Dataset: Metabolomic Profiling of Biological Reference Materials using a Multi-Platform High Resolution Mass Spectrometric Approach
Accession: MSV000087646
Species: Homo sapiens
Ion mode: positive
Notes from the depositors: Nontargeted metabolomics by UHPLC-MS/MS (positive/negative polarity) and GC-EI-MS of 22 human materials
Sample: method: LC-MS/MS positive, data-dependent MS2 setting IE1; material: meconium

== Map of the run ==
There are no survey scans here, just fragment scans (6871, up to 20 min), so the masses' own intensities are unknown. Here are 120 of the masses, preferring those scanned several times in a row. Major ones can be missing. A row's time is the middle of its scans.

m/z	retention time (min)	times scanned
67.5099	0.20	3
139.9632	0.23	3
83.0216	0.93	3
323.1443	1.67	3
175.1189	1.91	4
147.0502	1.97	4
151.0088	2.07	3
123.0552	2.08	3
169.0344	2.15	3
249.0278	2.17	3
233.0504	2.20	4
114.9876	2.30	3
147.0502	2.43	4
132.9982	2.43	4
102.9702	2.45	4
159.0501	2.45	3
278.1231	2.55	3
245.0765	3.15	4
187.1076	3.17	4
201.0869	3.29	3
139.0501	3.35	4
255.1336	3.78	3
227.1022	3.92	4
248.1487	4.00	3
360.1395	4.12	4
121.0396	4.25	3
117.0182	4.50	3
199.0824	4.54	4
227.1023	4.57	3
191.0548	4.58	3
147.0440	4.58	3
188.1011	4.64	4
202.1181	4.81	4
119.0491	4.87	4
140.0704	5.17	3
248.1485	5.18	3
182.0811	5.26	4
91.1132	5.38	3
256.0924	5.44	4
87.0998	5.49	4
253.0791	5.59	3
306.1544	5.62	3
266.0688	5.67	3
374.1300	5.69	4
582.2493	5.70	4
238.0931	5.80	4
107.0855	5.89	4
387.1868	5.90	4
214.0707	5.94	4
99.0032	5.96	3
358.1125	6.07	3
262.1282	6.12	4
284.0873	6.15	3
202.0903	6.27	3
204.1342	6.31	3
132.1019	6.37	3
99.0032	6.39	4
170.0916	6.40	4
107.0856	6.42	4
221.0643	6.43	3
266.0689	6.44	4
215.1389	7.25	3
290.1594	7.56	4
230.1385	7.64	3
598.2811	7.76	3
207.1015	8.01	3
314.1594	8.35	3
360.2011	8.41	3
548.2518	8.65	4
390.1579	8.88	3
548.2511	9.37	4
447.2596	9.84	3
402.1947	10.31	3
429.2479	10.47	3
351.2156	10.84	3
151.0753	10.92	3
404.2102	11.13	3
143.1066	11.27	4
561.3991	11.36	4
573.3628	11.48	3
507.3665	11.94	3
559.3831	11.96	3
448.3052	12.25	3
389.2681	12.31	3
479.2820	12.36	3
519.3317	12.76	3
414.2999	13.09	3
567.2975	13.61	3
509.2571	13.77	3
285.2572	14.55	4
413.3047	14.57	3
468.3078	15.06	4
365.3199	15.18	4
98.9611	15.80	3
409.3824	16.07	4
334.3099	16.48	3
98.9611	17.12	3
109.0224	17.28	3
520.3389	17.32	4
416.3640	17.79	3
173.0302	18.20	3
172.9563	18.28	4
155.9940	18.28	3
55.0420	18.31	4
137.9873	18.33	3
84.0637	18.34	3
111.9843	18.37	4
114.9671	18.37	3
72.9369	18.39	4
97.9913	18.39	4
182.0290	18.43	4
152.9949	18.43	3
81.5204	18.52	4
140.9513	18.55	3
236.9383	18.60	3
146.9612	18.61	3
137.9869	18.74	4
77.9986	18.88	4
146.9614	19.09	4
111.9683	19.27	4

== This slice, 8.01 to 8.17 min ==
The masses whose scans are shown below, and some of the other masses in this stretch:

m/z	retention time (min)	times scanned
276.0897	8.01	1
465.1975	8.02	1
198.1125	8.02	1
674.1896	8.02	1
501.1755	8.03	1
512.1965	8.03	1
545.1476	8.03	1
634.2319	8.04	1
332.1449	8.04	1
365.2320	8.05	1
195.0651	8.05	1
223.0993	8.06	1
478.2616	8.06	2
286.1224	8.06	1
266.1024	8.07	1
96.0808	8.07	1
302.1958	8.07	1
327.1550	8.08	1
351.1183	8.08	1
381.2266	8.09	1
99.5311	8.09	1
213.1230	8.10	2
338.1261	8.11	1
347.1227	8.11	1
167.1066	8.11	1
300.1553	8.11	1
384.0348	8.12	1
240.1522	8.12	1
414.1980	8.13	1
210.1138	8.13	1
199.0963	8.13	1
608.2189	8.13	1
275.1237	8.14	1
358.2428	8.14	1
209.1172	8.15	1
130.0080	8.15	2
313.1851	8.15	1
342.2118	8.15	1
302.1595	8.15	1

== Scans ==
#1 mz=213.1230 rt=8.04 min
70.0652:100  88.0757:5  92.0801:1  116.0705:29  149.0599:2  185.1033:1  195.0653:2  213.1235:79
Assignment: [M+H]+ of C10H16N2O3; a weak lead is Pro-Pro, O=C(O)C1CCCN1C(=O)C1CCCN1 or something close to it. Confidence 0.51. Likely class: Carboxylic acids and derivatives.
Annotated peaks:
- 213.1235 = C10H17N2O3+ precursor
- 116.0705 = C5H10NO2+ loss of C5H7NO
- 88.0757 = C4H10NO+ loss of C6H7NO2
- 70.0652 = C4H8N+ loss of C6H9NO3
Chance of each structure for C10H16N2O3 [M+H]+:
- Pro-Pro, O=C(O)C1CCCN1C(=O)C1CCCN1 0.43
- other 0.57

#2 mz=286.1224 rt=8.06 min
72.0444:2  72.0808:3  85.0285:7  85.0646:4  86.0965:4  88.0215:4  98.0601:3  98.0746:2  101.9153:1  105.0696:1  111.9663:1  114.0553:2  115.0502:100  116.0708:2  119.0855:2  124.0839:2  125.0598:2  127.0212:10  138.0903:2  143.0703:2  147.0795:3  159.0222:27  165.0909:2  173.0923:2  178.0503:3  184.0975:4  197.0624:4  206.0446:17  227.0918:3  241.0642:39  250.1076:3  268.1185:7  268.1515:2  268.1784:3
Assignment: Ion formula probably C12H20N3O3S+. Confidence 0.52.
Annotated peaks:
- 241.0642 = C10H13N2O3S+ loss of C2H7N
- 159.0222 = C5H7N2O2S+ loss of C7H13NO
- 127.0212 = C6H7OS+ loss of C6H13N3O2
- 115.0502 = C4H7N2O2+ loss of C8H13NOS
- 85.0285 = C4H5O2+

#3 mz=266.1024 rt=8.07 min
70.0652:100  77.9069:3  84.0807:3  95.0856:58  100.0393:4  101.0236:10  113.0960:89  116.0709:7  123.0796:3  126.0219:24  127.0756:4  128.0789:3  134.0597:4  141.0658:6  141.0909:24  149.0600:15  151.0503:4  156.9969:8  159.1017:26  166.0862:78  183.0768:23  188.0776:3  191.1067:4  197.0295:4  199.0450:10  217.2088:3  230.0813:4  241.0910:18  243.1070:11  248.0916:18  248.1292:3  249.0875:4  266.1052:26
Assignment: Best formula C13H15NO5 as [M+H]+; not identified further.
Annotated peaks:
- 266.1052 = C13H16NO5+ precursor
- 248.0916 = C13H14NO4+ loss of H2O
- 191.1067 = C12H15O2+ loss of CHNO3
- 166.0862 = C9H12NO2+ loss of C4H4O3
- 149.0600 = C9H9O2+ loss of C4H7NO3
- 141.0909 = C8H13O2+ loss of C5H3NO3
- 116.0709 = C5H10NO2+ loss of C8H6O3
- 113.0960 = C7H13O+ loss of C6H3NO4
- 101.0236 = C4H5O3+ loss of C9H11NO2
- 100.0393 = C4H6NO2+ loss of C9H10O3
- 95.0856 = C7H11+ loss of C6H5NO5
- 70.0652 = C4H8N+ loss of C9H8O5

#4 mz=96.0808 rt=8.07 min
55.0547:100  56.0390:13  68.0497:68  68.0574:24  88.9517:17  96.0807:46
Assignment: Composition C6H10N+; not identified further. Confidence 0.99.
Annotated peaks:
- 96.0807 = C6H10N+ precursor
- 68.0497 = C4H6N+ loss of C2H4
- 55.0547 = C4H7+ loss of C2H3N

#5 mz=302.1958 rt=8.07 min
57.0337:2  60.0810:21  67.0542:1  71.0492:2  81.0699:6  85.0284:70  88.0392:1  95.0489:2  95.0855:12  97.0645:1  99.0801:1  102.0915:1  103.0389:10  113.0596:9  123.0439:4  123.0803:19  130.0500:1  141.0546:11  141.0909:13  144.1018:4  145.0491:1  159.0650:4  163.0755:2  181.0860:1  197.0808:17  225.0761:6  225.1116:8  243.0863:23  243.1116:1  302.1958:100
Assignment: Fragments are those of a acylcarnitine. Mass fits CAR 8:1;O, C15H27NO5, as [M+H]+.
Annotated peaks:
- 302.1958 = C15H28NO5+ precursor
- 225.1116 = C12H17O4+
- 159.0650 = C7H11O4+ loss of C8H17NO
- 144.1018 = C7H14NO2+ loss of C8H14O3
- 141.0909 = C8H13O2+ loss of C7H15NO3
- 141.0546 = C7H9O3+ loss of C8H19NO2
- 123.0803 = C8H11O+ loss of C7H17NO4
- 123.0439 = C7H7O2+
- 113.0596 = C6H9O2+ loss of C9H19NO3
- 103.0389 = C4H7O3+ loss of C11H21NO2
- 95.0855 = C7H11+
- 85.0284 = C4H5O2+
- 81.0699 = C6H9+
- 60.0810 = C3H10N+

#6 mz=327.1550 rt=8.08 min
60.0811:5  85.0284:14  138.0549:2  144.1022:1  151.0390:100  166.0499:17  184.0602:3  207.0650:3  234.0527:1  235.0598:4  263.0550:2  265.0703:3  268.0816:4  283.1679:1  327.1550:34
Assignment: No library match. Ranked ion formulas (unconfirmed): C15H23N2O6+ 0.81. If right, neutral C15H22N2O6, [M+H]+. If C15H23N2O6+: fragment formulas: 268.0816 C12H14NO6+, 166.0499 C8H8NO3+, 151.0390 C8H7O3+, 85.0284 C4H5O2+, 60.0811 C3H10N+.

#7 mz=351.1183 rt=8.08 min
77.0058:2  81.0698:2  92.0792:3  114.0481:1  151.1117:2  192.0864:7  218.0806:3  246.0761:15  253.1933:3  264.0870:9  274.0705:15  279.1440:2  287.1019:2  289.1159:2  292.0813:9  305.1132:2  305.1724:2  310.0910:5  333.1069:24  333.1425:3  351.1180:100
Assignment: Ion formula probably C16H19N2O7+. Confidence 0.83.
Annotated peaks:
- 351.1180 = C16H19N2O7+ precursor
- 333.1069 = C16H17N2O6+ loss of H2O
- 310.0910 = C14H16NO7+ loss of C2H3N
- 305.1132 = C15H17N2O5+ loss of CH2O2
- 292.0813 = C14H14NO6+ loss of C2H5NO
- 287.1019 = C15H15N2O4+ loss of CH2O2 + H2O
- 274.0705 = C14H12NO5+ loss of C2H7NO2
- 264.0870 = C13H14NO5+ loss of C3H5NO2
- 246.0761 = C13H12NO4+ loss of C3H7NO3
- 218.0806 = C12H12NO3+ loss of C4H7NO4
- 192.0864 = C7H14NO5+ loss of C9H5NO2
- 151.1117 = C10H15O+
- 81.0698 = C6H9+

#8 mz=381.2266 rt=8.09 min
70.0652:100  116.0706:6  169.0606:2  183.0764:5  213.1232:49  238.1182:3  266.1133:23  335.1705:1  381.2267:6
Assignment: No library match. No confident formula. Fragments with one fitting formula: 116.0706 C5H10NO2+, 70.0652 C4H8N+.

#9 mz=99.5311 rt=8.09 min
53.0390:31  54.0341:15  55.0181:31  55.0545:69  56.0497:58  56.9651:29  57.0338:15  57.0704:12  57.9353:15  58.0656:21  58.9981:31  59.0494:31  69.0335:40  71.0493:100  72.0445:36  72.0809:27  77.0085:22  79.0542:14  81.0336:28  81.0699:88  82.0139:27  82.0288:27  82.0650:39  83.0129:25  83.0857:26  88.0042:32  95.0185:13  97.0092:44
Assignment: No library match. No confident formula.

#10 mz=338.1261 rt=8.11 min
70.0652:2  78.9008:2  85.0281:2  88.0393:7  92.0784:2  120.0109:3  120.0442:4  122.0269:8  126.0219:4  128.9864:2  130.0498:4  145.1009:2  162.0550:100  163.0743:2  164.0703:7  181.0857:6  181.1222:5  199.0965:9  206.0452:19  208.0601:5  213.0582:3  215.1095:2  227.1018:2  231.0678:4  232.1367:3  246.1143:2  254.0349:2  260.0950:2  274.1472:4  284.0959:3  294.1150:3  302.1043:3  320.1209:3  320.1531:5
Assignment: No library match. Ranked ion formulas (unconfirmed): C13H24NO7S+ 0.69. If C13H24NO7S+: assigned product ions: 231.0678 C10H15O4S+, 208.0601 C10H10NO4+, 206.0452 C10H8NO4+, 199.0965 C10H15O4+, 181.1222 C11H17O2+, 181.0857 C10H13O3+, 164.0703 C9H10NO2+, 162.0550 C9H8NO2+, 122.0269 C3H8NO2S+, 88.0393 C3H6NO2+.

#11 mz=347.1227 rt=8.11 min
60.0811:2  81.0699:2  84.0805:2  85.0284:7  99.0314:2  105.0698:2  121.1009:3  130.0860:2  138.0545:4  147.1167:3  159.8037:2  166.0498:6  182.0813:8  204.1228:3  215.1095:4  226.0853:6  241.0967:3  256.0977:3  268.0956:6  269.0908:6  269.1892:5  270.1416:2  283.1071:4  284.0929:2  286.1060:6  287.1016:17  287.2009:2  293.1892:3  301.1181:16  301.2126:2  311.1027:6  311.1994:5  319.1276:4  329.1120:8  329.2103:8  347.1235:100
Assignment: C17H19N2O6+; most likely C17H18N2O6 as [M+H]+. No structure assigned. A better scan would help confirm this. Confidence 0.84.
Annotated peaks:
- 347.1235 = C17H19N2O6+ precursor
- 329.1120 = C17H17N2O5+ loss of H2O
- 311.1027 = C17H15N2O4+ loss of 2 H2O
- 301.1181 = C16H17N2O4+ loss of CH2O2
- 287.1016 = C15H15N2O4+ loss of C2H4O2
- 283.1071 = C16H15N2O3+ loss of CH2O2 + H2O
- 256.0977 = C15H14NO3+ loss of C2H5NO3
- 241.0967 = C14H13N2O2+ loss of C3H6O4
- 226.0853 = C14H12NO2+ loss of C3H7NO4
- 182.0813 = C9H12NO3+ loss of C8H7NO3
- 166.0498 = C8H8NO3+ loss of C9H11NO3
- 147.1167 = C11H15+
- 138.0545 = C7H8NO2+
- 130.0860 = C6H12NO2+
- 121.1009 = C9H13+
- 105.0698 = C8H9+
- 85.0284 = C4H5O2+
- 84.0805 = C5H10N+
- 81.0699 = C6H9+
- 60.0811 = C3H10N+

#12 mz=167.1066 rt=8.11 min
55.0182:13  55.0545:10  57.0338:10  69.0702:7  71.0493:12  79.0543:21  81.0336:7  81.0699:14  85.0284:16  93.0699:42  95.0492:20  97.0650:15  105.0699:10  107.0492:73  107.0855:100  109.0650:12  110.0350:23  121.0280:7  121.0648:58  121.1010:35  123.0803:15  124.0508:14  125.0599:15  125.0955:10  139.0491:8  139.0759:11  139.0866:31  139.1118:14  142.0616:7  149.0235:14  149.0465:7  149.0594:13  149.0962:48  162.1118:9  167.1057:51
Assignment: C10H15O2+; most likely C10H14O2 as [M+H]+. No structure assigned. Confidence 0.74.
Annotated peaks:
- 167.1057 = C10H15O2+ precursor
- 149.0962 = C10H13O+ loss of H2O
- 139.1118 = C9H15O+ loss of CO
- 139.0759 = C8H11O2+ loss of C2H4
- 125.0955 = C8H13O+ loss of C2H2O
- 125.0599 = C7H9O2+ loss of C3H6
- 123.0803 = C8H11O+ loss of C2H4O
- 121.1010 = C9H13+ loss of CH2O2
- 121.0648 = C8H9O+ loss of C2H6O
- 109.0650 = C7H9O+ loss of C3H6O
- 107.0855 = C8H11+ loss of C2H4O2
- 107.0492 = C7H7O+ loss of C3H8O
- 105.0699 = C8H9+ loss of C2H6O2
- 97.0650 = C6H9O+ loss of C4H6O
- 95.0492 = C6H7O+ loss of C4H8O
- 93.0699 = C7H9+ loss of C3H6O2
- 85.0284 = C4H5O2+ loss of C6H10
- 81.0699 = C6H9+ loss of C4H6O2
- 81.0336 = C5H5O+ loss of C5H10O
- 79.0543 = C6H7+ loss of C4H8O2
- 71.0493 = C4H7O+ loss of C6H8O
- 69.0702 = C5H9+ loss of C5H6O2
- 57.0338 = C3H5O+ loss of C7H10O
- 55.0545 = C4H7+ loss of C6H8O2
- 55.0182 = C3H3O+ loss of C7H12O

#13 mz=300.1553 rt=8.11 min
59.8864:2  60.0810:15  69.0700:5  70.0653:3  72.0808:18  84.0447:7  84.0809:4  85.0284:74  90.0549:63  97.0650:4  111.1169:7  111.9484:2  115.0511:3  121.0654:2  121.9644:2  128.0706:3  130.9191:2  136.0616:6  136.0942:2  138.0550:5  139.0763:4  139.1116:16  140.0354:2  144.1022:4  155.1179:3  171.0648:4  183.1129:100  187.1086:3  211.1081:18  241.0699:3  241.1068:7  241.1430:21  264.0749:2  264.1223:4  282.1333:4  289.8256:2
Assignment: Ion formula probably C13H22N3O5+. Another ion of the same compound would help confirm this. Confidence 0.86.
Annotated peaks:
- 241.1068 = C12H17O5+ loss of CH5N3
- 211.1081 = C10H15N2O3+ loss of C3H7NO2
- 183.1129 = C9H15N2O2+ loss of C4H7NO3
- 171.0648 = C8H11O4+ loss of C5H11N3O
- 139.1116 = C9H15O+ loss of C4H7N3O4
- 139.0763 = C8H11O2+ loss of C5H11N3O3
- 138.0550 = C7H8NO2+ loss of C6H14N2O3
- 111.1169 = C8H15+ loss of C5H7N3O5
- 97.0650 = C6H9O+
- 90.0549 = C3H8NO2+
- 85.0284 = C4H5O2+
- 84.0447 = C4H6NO+
- 72.0808 = C4H10N+
- 69.0700 = C5H9+
- 60.0810 = C3H10N+

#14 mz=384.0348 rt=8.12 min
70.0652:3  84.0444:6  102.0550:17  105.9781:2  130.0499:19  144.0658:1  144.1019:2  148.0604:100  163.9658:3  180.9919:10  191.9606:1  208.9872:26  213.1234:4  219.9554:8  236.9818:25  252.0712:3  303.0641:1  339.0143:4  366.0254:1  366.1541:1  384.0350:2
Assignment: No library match. Ranked ion formulas (unconfirmed): C10H16N3O9P2+ 0.18. Fragments with one fitting formula: 148.0604 C5H10NO4+, 130.0499 C5H8NO3+, 102.0550 C4H8NO2+, 84.0444 C4H6NO+.

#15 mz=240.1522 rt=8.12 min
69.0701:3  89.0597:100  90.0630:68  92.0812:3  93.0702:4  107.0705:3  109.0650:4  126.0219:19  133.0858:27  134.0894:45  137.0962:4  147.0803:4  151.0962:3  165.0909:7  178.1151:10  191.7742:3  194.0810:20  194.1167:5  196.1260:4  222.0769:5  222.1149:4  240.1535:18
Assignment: Composition C10H23O6+; not identified further. What was isolated is the M+1 isotope of that ion.

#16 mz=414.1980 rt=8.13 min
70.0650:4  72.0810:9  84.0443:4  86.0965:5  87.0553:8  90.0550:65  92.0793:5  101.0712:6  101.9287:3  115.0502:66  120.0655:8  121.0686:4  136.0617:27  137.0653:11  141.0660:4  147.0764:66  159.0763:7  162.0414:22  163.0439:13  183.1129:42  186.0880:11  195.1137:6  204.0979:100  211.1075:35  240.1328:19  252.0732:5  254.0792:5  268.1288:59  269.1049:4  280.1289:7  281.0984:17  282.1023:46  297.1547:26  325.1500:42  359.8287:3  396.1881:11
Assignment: Ion formula probably C17H28N5O7+. Confidence 0.87.
Annotated peaks:
- 396.1881 = C17H26N5O6+ loss of H2O
- 325.1500 = C14H21N4O5+ loss of C3H7NO2
- 297.1547 = C13H21N4O4+ loss of C4H7NO3
- 280.1289 = C13H18N3O4+ loss of C4H10N2O3
- 268.1288 = C12H18N3O4+ loss of C5H10N2O3
- 252.0732 = C9H10N5O4+ loss of C8H18O3
- 211.1075 = C10H15N2O3+
- 204.0979 = C7H14N3O4+
- 195.1137 = C10H15N2O2+
- 186.0880 = C7H12N3O3+
- 183.1129 = C9H15N2O2+
- 162.0414 = C6H4N5O+
- 159.0763 = C6H11N2O3+
- 147.0764 = C5H11N2O3+
- 136.0617 = C5H6N5+
- 120.0655 = C4H10NO3+
- 115.0502 = C4H7N2O2+
- 101.0712 = C4H9N2O+
- 90.0550 = C3H8NO2+
- 87.0553 = C3H7N2O+
- 86.0965 = C5H12N+
- 72.0810 = C4H10N+

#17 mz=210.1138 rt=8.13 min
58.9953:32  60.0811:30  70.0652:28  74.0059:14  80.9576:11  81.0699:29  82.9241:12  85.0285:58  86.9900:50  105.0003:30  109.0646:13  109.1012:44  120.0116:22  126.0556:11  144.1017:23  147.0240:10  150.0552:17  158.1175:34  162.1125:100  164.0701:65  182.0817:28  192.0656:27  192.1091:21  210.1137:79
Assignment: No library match. No confident formula. Mass differences fit C2H4 to 182.0817. Fragments with one fitting formula: 144.1017 C7H14NO2+, 109.1012 C8H13+, 109.0646 C7H9O+, 85.0285 C4H5O2+, 81.0699 C6H9+, 70.0652 C4H8N+, 60.0811 C3H10N+.

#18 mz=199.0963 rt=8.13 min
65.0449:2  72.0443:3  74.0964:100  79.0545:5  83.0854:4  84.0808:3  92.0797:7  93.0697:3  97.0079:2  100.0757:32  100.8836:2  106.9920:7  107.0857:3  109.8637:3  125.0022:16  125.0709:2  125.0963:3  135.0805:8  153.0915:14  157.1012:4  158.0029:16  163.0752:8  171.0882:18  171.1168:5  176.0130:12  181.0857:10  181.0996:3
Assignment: Ion formula probably C10H15O4+. Some main peaks are unassigned, so the spectrum may be mixed.

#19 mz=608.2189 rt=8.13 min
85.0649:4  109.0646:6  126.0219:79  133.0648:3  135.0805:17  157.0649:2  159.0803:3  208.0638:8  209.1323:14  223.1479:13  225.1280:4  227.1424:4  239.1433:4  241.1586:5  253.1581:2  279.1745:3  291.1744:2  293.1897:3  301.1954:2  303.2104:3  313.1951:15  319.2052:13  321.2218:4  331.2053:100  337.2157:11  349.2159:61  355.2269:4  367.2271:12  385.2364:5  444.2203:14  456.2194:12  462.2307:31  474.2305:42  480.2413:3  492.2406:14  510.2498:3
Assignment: C26H42NO11S2+; most likely C26H41NO11S2 as [M+H]+. No structure assigned. Confidence 0.93. Likely class: Steroids and steroid derivatives.
Annotated peaks:
- 462.2307 = C25H36NO5S+
- 444.2203 = C25H34NO4S+
- 385.2364 = C24H33O4+
- 367.2271 = C24H31O3+
- 349.2159 = C24H29O2+
- 337.2157 = C23H29O2+
- 331.2053 = C24H27O+
- 321.2218 = C23H29O+
- 319.2052 = C23H27O+
- 313.1951 = C24H25+
- 241.1586 = C17H21O+
- 223.1479 = C17H19+
- 209.1323 = C16H17+
- 208.0638 = C7H14NO4S+
- 135.0805 = C9H11O+
- 126.0219 = C2H8NO3S+
- 109.0646 = C7H9O+

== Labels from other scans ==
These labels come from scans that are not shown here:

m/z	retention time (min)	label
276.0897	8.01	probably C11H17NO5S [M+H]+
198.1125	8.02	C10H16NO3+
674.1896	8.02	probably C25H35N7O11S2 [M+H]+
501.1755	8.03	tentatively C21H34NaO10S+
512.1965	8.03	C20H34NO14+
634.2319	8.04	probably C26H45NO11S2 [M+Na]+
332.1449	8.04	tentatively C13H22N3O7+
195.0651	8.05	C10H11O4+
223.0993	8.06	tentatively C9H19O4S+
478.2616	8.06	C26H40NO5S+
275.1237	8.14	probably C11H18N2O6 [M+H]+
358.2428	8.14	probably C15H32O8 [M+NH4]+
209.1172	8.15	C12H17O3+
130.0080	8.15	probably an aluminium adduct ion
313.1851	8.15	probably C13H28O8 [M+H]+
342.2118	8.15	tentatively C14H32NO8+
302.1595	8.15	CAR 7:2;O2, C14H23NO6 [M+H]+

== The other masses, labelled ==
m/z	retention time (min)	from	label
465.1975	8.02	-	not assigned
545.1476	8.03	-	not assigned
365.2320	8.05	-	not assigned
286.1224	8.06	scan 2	tentatively C12H20N3O3S+
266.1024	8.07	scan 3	probably C13H15NO5 [M+H]+
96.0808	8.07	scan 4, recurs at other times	C6H10N+ (perhaps background, or a peak's tail)
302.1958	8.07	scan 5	CAR 8:1;O, C15H27NO5 [M+H]+
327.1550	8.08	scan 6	not assigned
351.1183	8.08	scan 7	tentatively C16H19N2O7+
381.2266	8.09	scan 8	not assigned
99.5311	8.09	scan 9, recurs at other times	not assigned (perhaps background, or a peak's tail)
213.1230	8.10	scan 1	tentatively Pro-Pro or an isomer, C10H16N2O3 [M+H]+
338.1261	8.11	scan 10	not assigned
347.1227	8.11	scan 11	probably C17H18N2O6 [M+H]+
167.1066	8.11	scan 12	probably C10H14O2 [M+H]+
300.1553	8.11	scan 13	tentatively C13H22N3O5+
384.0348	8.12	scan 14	not assigned
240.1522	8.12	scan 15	perhaps an isotope peak of C10H23O6+
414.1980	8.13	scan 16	tentatively C17H28N5O7+
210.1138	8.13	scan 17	not assigned
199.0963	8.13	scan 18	tentatively C10H15O4+ (the spectrum may be mixed)
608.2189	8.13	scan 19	probably C26H41NO11S2 [M+H]+